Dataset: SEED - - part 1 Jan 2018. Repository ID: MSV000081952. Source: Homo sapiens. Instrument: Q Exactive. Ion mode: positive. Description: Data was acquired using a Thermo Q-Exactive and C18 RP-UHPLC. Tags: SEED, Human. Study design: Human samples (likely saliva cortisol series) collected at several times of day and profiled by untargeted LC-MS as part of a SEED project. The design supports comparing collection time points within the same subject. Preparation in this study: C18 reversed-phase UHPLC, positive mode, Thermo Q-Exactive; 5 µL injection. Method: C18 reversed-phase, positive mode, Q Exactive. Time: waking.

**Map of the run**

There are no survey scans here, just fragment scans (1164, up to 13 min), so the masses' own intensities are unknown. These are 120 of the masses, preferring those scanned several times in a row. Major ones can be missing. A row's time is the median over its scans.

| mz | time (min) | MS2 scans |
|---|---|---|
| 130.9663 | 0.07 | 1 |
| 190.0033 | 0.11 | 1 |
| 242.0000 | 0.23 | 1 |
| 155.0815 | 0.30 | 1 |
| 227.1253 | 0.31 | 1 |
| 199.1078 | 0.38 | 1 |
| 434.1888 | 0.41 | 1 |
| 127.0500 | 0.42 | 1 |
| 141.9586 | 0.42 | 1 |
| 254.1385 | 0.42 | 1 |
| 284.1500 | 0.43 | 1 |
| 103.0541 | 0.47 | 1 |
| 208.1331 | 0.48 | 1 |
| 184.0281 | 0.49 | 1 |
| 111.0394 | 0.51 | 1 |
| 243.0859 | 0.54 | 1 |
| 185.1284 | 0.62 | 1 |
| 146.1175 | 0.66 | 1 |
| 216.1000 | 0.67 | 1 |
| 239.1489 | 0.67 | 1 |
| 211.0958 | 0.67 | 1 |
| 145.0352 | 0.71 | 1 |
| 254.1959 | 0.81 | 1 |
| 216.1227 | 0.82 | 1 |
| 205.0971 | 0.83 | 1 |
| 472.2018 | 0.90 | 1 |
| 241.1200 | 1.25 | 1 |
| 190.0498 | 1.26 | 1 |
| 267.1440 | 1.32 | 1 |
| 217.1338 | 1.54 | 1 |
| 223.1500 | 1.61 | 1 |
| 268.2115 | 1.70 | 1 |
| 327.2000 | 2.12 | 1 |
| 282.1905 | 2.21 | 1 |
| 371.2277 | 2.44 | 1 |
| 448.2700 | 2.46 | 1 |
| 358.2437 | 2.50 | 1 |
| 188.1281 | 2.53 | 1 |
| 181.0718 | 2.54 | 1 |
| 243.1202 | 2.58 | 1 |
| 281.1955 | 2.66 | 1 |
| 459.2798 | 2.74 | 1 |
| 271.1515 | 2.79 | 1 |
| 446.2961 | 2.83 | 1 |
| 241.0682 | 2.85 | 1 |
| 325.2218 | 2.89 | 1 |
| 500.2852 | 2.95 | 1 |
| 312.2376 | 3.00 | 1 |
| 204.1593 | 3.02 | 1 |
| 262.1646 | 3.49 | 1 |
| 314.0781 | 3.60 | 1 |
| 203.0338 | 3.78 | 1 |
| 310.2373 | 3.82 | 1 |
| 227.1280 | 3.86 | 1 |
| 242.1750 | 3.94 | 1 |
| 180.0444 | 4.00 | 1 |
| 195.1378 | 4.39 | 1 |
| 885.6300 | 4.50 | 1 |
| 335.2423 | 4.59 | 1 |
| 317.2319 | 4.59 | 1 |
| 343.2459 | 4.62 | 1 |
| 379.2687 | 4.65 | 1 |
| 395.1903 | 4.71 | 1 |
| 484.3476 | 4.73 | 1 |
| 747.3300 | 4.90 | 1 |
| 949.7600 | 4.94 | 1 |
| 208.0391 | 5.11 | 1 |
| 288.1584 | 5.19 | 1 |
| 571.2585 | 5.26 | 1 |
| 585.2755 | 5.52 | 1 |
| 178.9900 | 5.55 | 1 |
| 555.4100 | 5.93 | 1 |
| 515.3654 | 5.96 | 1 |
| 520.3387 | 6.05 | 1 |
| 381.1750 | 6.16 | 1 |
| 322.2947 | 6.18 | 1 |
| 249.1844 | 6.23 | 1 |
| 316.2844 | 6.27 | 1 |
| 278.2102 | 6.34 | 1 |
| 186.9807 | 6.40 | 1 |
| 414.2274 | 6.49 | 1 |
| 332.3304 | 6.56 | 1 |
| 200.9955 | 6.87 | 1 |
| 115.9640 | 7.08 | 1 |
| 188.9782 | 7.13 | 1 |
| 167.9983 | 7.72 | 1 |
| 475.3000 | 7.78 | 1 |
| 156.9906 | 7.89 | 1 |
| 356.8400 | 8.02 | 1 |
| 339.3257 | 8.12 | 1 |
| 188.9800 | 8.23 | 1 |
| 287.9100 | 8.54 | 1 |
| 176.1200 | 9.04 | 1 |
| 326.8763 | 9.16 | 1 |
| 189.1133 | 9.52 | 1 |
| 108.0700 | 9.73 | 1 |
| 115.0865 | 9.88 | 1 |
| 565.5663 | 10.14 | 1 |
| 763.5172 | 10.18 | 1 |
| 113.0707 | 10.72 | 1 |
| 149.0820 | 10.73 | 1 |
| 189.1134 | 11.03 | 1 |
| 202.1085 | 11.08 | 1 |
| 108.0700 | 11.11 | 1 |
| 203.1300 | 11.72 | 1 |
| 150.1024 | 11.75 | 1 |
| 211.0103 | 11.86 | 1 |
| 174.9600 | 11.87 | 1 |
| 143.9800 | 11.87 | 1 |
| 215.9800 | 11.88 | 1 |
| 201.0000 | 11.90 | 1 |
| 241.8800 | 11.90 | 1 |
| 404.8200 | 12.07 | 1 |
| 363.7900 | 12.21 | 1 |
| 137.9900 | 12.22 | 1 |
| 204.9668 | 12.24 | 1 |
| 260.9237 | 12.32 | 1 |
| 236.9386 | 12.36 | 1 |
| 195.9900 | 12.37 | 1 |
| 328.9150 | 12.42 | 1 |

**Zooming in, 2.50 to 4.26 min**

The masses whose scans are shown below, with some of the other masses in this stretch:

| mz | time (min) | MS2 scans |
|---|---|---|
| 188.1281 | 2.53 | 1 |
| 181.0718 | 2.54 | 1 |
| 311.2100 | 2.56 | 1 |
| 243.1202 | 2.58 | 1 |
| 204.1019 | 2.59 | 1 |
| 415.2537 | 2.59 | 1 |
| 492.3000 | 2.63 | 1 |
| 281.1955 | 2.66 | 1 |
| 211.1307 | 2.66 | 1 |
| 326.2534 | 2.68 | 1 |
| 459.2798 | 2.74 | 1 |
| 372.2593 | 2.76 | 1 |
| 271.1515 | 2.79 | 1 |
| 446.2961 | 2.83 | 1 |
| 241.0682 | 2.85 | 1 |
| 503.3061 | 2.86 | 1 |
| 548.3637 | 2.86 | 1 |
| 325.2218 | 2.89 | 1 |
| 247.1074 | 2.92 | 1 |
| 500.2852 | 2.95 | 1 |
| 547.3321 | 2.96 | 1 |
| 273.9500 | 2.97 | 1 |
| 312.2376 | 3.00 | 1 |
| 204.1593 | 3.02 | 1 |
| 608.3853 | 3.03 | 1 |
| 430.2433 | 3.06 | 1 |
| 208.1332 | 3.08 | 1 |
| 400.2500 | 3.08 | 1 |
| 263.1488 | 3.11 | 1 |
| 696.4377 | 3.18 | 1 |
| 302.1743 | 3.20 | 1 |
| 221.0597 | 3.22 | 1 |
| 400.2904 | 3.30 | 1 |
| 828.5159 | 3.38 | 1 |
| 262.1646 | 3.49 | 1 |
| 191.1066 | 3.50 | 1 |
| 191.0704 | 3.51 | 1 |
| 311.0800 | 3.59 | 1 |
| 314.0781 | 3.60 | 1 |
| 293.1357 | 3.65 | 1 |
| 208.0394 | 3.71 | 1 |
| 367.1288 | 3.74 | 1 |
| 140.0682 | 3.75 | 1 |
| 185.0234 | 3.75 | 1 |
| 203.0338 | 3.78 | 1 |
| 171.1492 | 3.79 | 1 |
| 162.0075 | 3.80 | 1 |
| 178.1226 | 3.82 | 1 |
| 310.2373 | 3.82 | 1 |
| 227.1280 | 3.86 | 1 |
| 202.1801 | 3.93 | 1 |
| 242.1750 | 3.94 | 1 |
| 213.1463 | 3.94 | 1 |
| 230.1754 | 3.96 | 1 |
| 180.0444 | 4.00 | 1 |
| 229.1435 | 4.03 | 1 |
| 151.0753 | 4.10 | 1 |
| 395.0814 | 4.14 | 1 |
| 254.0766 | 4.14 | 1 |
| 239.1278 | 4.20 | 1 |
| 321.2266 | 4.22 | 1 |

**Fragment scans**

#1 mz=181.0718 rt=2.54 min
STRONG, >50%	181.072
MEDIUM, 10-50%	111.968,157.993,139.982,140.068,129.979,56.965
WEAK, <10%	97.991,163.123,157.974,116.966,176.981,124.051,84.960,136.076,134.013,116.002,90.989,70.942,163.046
Best ion formula, uncertain: C7H9N4O2+.

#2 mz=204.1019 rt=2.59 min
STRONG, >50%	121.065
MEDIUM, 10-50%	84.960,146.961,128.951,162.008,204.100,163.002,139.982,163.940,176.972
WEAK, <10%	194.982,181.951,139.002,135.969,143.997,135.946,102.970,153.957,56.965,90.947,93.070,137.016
Best ion formula, uncertain: C12H14NO2+. Some main peaks are unassigned, so the spectrum may be mixed.

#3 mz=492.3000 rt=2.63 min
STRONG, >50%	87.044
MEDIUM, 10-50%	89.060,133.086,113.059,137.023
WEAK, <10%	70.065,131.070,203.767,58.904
Tentatively OCCOCCOCCOCCOCCOOCCOCCOCCOCCOCCO or a related isomer (C20H42O12, [M+NH4]+). Likely class: Organooxygen compounds.
Peak assignments: m/z 87.044 C4H7O2+; m/z 89.060 C4H9O2+; m/z 113.059 C6H9O2+; m/z 131.070 C6H11O3+; m/z 133.086 C6H13O3+; m/z 137.023 C7H5O3+
Structure candidates for C20H42O12 [M+NH4]+, most likely first: OCCOCCOCCOCCOCCOOCCOCCOCCOCCOCCO (0.19); other (0.81)

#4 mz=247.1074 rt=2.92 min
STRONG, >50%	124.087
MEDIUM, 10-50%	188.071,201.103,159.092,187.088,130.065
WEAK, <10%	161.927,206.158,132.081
Ion formula C13H15N2O3+; adduct and structure open. This ion alone may not settle the call.
Peak assignments: m/z 130.065 C9H8N+ loss of C4H7NO3; m/z 132.081 C9H10N+ loss of C4H5NO3; m/z 159.092 C10H11N2+ loss of C3H4O3; m/z 188.071 C11H10NO2+ loss of C2H5NO; m/z 201.103 C12H13N2O+ loss of CH2O2

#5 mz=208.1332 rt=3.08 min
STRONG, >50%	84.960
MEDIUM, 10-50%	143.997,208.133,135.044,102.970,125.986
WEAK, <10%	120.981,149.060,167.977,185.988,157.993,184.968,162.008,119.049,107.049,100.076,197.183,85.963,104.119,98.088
Best ion formula, uncertain: C12H18NO2+. Some main peaks are unassigned, so the spectrum may be mixed.

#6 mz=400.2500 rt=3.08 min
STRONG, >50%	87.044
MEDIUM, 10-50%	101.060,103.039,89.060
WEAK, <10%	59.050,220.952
By mass alone: 103.039 C4H7O3+, 101.060 C5H9O2+, 89.060 C4H9O2+, 87.044 C4H7O2+, 59.050 C3H7O+.

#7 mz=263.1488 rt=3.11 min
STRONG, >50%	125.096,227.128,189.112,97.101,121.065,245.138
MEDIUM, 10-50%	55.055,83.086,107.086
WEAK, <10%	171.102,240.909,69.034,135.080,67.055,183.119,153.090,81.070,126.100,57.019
Likely the lipid MG 9:1;O2 (C12H22O6, [M+H]+).
Peak assignments: m/z 55.055 C4H7+; m/z 67.055 C5H7+ loss of C7H16O6; m/z 69.034 C4H5O+ loss of C8H18O5; m/z 81.070 C6H9+ loss of C6H14O6; m/z 83.086 C6H11+ loss of C6H12O6; m/z 97.101 C7H13+ loss of C5H10O6; m/z 107.086 C8H11+; m/z 121.065 C8H9O+; m/z 125.096 C8H13O+ loss of C4H10O5; m/z 135.080 C9H11O+; m/z 171.102 C9H15O3+ loss of C3H8O3; m/z 189.112 C9H17O4+ loss of C3H6O2; m/z 227.128 C12H19O4+ loss of 2 H2O; m/z 245.138 C12H21O5+ loss of H2O

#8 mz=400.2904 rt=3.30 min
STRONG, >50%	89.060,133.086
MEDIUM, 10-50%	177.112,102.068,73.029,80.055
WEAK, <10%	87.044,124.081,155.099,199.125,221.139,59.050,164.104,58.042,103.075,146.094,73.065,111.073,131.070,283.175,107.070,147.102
Best ion formula, uncertain: C18H42NO8+.
Peak assignments: m/z 59.050 C3H7O+; m/z 73.029 C3H5O2+; m/z 87.044 C4H7O2+; m/z 89.060 C4H9O2+; m/z 133.086 C6H13O3+; m/z 177.112 C8H17O4+

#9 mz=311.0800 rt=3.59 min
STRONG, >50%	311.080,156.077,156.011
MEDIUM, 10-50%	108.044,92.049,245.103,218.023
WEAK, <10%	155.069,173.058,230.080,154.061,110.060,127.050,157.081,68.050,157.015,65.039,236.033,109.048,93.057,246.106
Neutral formula C12H14N4O4S ([M+H]+); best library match Sulfadimethoxine, SMILES COc1cc(NS(=O)(=O)c2ccc(N)cc2)nc(OC)n1. Could also be Sulfadoxine (COc1ncnc(NS(=O)(=O)c2ccc(N)cc2)c1OC). Class: Benzene and substituted derivatives.
Peak assignments: m/z 65.039 C5H5+; m/z 92.049 C6H6N+; m/z 108.044 C6H6NO+; m/z 110.060 C6H8NO+; m/z 127.050 C5H7N2O2+ loss of C7H8N2O2S; m/z 154.061 C6H8N3O2+ loss of C6H7NO2S; m/z 156.011 C6H6NO2S+ loss of C6H9N3O2; m/z 156.077 C6H10N3O2+ loss of C6H5NO2S; m/z 218.023 C6H8N3O4S+ loss of C6H7N; m/z 245.103 C12H13N4O2+ loss of H2O2S; m/z 311.080 precursor

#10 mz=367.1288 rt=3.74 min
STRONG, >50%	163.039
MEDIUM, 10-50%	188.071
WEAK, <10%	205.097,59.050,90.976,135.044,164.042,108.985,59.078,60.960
Likely N-Caffeoyltryptophan, O=C(C=Cc1ccc(O)c(O)c1)NC(Cc1c[nH]c2ccccc12)C(=O)O (C20H18N2O5, [M+H]+). Likely class: Carboxylic acids and derivatives.
Peak assignments: m/z 163.039 C9H7O3+ caffeoyl acylium; m/z 188.071 C11H10NO2+ (*C(Cc1c[nH]c2ccccc12)C(=O)O); m/z 205.097 C11H13N2O2+ (*NC(Cc1c[nH]c2ccccc12)C(=O)O)
Structure candidates for C20H18N2O5 [M+H]+, most likely first: N-Caffeoyltryptophan, O=C(C=Cc1ccc(O)c(O)c1)NC(Cc1c[nH]c2ccccc12)C(=O)O (0.75); NC(Cc1c[nH]c2ccccc12)C(=O)OC(=O)C=Cc1ccc(O)c(O)c1 (0.03); other (0.22)

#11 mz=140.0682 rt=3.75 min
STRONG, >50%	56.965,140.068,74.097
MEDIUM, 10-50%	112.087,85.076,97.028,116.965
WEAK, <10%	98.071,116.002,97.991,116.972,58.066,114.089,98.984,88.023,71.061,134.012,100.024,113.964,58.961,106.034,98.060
Ion formula C5H11NNaO2+; adduct and structure open. This ion alone may not settle the call. Some main peaks are unassigned, so the spectrum may be mixed.

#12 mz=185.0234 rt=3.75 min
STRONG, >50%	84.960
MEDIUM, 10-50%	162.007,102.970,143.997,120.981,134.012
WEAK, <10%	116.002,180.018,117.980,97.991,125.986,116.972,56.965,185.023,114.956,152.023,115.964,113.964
Probably not a sample metabolite as such: calcium adduct ion, CaC5H9N2O3+.

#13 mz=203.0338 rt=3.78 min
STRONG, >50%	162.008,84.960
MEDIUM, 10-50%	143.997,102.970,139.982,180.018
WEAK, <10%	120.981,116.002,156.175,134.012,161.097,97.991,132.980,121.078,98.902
Probably not a sample metabolite as such: calcium adduct ion, CaC5H11N2O4+.

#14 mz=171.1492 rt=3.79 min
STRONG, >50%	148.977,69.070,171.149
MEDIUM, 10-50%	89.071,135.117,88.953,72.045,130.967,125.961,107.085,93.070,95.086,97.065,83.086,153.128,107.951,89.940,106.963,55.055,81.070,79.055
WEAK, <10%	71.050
Best ion formula, uncertain: C9H19N2O+.

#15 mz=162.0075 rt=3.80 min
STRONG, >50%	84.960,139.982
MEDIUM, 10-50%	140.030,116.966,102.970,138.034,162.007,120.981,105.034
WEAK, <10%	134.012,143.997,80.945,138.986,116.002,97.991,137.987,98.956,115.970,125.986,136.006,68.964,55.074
Likely inorganic or metal-containing ion.

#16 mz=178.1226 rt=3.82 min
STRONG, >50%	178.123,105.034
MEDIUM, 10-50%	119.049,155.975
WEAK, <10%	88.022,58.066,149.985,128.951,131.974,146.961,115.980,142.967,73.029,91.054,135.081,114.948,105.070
Ion formula C11H16NO+; adduct and structure open. A better scan would help confirm this.
Peak assignments: m/z 58.066 C3H8N+ loss of C8H8O; m/z 105.034 C7H5O+ loss of C4H11N; m/z 119.049 C8H7O+ loss of C3H9N; m/z 178.123 precursor
Structure candidates for C11H16NO [M]+, most likely first: (2-formylphenyl)methyl-trimethylazanium, C[N+](C)(C)Cc1ccccc1C=O (0.25); trimethyl(phenacyl)azanium, C[N+](C)(C)CC(=O)c1ccccc1 (0.15); (3-formylphenyl)methyl-trimethylazanium, C[N+](C)(C)Cc1cccc(C=O)c1 (0.09); (4-formylphenyl)methyl-trimethylazanium, C[N+](C)(C)Cc1ccc(C=O)cc1 (0.06); other (0.45)

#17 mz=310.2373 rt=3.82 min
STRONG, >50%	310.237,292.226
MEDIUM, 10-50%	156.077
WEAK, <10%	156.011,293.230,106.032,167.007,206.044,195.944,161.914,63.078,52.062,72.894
Ion formula C18H32NO3+; adduct and structure open. A better scan would help confirm this.
Peak assignments: m/z 292.226 C18H30NO2+ loss of H2O; m/z 310.237 precursor

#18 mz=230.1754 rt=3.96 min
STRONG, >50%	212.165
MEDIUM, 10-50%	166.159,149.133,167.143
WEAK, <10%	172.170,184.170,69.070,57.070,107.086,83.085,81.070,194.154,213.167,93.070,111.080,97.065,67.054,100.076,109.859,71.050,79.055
Likely formula C12H23NO3 ([M+H]+, ion C12H24NO3+). Likely class: Fatty Acyls.
Peak assignments: m/z 69.070 C5H9+ loss of C7H15NO3; m/z 149.133 C11H17+; m/z 166.159 C11H20N+ loss of CH2O2 + H2O; m/z 167.143 C11H19O+ loss of CH5NO2; m/z 172.170 C10H22NO+ loss of C2H2O2; m/z 184.170 C11H22NO+ loss of CH2O2; m/z 212.165 C12H22NO2+ loss of H2O
Structure candidates for C12H23NO3 [M+H]+, most likely first: 12-amino-12-oxododecanoic acid, NC(=O)CCCCCCCCCCC(=O)O (in silico) (0.21); other (0.79)

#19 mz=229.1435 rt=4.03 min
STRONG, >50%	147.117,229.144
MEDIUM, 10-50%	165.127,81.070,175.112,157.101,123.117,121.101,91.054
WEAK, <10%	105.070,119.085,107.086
Level 3: C12H20O4 | [M+H]+ | FA 12:2;O2 or isomer. Only the carbons, unsaturation and extra oxygens of the chain are known. (fatty acid).
Peak assignments: m/z 81.070 C6H9+ loss of C6H12O4; m/z 91.054 C7H7+; m/z 105.070 C8H9+; m/z 107.086 C8H11+ loss of C4H10O4; m/z 119.085 C9H11+; m/z 121.101 C9H13+ loss of C3H8O4; m/z 123.117 C9H15+ loss of C3H6O4; m/z 147.117 C11H15+; m/z 157.101 C12H13+; m/z 165.127 C11H17O+ loss of CH2O2 + H2O; m/z 175.112 C12H15O+ loss of 3 H2O; m/z 229.144 precursor

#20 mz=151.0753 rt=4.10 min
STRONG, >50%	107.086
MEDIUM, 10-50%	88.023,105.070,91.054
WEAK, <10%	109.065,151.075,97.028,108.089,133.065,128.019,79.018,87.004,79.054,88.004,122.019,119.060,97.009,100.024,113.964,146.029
Likely formula C9H10O2 ([M+H]+, ion C9H11O2+). Likely class: Benzene and substituted derivatives.
Peak assignments: m/z 91.054 C7H7+ loss of C2H4O2; m/z 97.028 C5H5O2+ loss of C4H6; m/z 105.070 C8H9+ loss of CH2O2; m/z 107.086 C8H11+ loss of CO2; m/z 109.065 C7H9O+ loss of C2H2O; m/z 133.065 C9H9O+ loss of H2O; m/z 151.075 precursor
Structure candidates for C9H10O2 [M+H]+, most likely first: 3,4-Dimethylbenzoic acid, Cc1ccc(C(=O)O)cc1C (0.21); 2,3-dimethylbenzoic acid, Cc1cccc(C(=O)O)c1C (0.08); 3,5-dimethylbenzoic acid, Cc1cc(C)cc(C(=O)O)c1 (0.08); 2,4-dimethylbenzoic acid, Cc1ccc(C(=O)O)c(C)c1 (0.05); other (0.58)

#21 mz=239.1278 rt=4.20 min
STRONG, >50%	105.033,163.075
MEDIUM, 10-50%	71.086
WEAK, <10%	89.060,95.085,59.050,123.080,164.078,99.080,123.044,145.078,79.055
Likely formula C13H18O4 ([M+H]+, ion C13H19O4+).
Peak assignments: m/z 59.050 C3H7O+ loss of C10H12O3; m/z 71.086 C5H11+ loss of C8H8O4; m/z 89.060 C4H9O2+ loss of C9H10O2; m/z 95.085 C7H11+ loss of C6H8O4; m/z 99.080 C6H11O+ loss of C7H8O3; m/z 105.033 C7H5O+ loss of C6H14O3; m/z 123.080 C8H11O+ loss of C5H8O3; m/z 163.075 C10H11O2+ loss of C3H8O2
Structure candidates for C13H18O4 [M+H]+, most likely first: 2-[2-(2-methoxyethoxy)ethoxy]-1-phenylethanone, COCCOCCOCC(=O)c1ccccc1 (0.14); 1-(2-hydroxypropoxy)propan-2-yl benzoate, CC(O)COCC(C)OC(=O)c1ccccc1 (0.09); other (0.77)

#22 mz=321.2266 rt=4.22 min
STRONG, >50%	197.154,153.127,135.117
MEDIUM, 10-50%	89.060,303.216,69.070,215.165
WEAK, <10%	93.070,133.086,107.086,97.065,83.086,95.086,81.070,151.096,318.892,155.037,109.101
Likely formula C16H32O6 ([M+H]+, ion C16H33O6+).
Peak assignments: m/z 69.070 C5H9+; m/z 81.070 C6H9+; m/z 83.086 C6H11+; m/z 89.060 C4H9O2+; m/z 93.070 C7H9+; m/z 95.086 C7H11+; m/z 97.065 C6H9O+; m/z 107.086 C8H11+; m/z 109.101 C8H13+; m/z 133.086 C6H13O3+ loss of C10H20O3; m/z 135.117 C10H15+; m/z 151.096 C6H15O4+ loss of C10H18O2; m/z 153.127 C10H17O+; m/z 215.165 C12H23O3+ loss of C4H10O3; m/z 303.216 C16H31O5+ loss of H2O

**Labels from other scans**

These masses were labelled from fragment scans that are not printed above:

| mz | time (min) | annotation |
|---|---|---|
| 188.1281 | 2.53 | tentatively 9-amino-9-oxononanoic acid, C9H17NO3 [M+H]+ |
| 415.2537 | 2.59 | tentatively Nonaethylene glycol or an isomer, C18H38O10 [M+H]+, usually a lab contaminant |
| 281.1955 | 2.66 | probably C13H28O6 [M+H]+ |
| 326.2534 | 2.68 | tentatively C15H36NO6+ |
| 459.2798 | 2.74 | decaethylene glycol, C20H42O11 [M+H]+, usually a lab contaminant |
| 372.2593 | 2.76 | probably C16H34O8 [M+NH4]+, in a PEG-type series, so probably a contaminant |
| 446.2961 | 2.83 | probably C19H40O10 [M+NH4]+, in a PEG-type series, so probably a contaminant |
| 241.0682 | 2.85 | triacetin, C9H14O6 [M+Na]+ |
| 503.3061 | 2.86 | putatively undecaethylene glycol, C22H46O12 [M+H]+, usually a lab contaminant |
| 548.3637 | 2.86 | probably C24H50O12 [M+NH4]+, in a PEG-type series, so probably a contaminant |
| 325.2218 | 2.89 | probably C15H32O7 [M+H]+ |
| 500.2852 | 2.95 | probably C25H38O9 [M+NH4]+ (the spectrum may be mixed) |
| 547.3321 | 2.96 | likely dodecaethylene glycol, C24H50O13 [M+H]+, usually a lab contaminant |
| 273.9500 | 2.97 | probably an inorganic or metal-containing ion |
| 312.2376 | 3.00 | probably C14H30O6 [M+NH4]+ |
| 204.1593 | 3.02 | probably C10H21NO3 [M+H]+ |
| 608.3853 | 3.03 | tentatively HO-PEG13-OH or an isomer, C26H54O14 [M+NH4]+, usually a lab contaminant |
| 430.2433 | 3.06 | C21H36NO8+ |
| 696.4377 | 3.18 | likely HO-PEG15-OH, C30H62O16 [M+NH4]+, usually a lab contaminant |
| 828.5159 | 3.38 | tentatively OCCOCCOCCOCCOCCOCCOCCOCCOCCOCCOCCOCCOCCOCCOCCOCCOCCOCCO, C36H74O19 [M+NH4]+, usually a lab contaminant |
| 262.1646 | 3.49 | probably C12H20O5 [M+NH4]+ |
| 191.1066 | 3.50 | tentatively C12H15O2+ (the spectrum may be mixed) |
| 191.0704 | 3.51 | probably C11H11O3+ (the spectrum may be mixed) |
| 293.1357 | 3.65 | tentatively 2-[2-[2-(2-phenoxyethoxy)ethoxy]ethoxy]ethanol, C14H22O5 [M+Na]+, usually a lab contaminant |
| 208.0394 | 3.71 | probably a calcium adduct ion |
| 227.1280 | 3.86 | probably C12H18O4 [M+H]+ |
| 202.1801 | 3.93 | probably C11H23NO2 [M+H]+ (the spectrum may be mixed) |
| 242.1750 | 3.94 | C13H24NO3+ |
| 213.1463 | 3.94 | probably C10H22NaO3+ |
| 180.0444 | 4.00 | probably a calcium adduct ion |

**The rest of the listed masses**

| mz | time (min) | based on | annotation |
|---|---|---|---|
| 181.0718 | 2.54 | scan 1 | tentatively C7H9N4O2+ |
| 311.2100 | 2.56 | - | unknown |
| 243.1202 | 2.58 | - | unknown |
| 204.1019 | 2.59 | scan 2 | tentatively C12H14NO2+ (the spectrum may be mixed) |
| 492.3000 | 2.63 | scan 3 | tentatively OCCOCCOCCOCCOCCOOCCOCCOCCOCCOCCO or an isomer, C20H42O12 [M+NH4]+, usually a lab contaminant |
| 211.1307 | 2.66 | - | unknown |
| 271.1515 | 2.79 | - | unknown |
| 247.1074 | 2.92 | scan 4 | probably C13H15N2O3+ |
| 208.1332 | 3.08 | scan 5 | tentatively C12H18NO2+ (the spectrum may be mixed) |
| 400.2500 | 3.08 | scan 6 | unknown |
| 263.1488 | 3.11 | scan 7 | likely MG 9:1;O2, C12H22O6 [M+H]+ |
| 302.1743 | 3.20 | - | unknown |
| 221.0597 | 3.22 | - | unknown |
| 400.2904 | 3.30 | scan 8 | tentatively C18H42NO8+ |
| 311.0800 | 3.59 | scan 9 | putatively Sulfadimethoxine or an isomer, C12H14N4O4S [M+H]+, often an added standard |
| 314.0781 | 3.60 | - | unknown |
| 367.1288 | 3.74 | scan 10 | likely N-Caffeoyltryptophan, C20H18N2O5 [M+H]+ |
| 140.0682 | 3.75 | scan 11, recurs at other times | probably C5H11NNaO2+ (the spectrum may be mixed) (perhaps background, or a peak's tail) |
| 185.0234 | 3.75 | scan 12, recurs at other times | probably a calcium adduct ion (perhaps background, or a peak's tail) |
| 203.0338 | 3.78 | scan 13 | probably a calcium adduct ion |
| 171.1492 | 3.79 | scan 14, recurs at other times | tentatively C9H19N2O+ (perhaps background, or a peak's tail) |
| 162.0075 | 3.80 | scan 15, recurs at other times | probably an inorganic or metal-containing ion (perhaps background, or a peak's tail) |
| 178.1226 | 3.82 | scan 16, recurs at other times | probably C11H16NO+ (perhaps background, or a peak's tail) |
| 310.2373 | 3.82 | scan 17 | probably C18H32NO3+ |
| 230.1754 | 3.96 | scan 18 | probably C12H23NO3 [M+H]+ |
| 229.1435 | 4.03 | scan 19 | tentatively FA 12:2;O2 or an isomer, C12H20O4 [M+H]+ |
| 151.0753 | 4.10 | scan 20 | probably C9H10O2 [M+H]+ |
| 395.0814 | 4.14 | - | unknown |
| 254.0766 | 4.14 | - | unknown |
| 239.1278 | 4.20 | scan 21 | probably C13H18O4 [M+H]+ |
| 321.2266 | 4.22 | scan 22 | probably C16H32O6 [M+H]+ |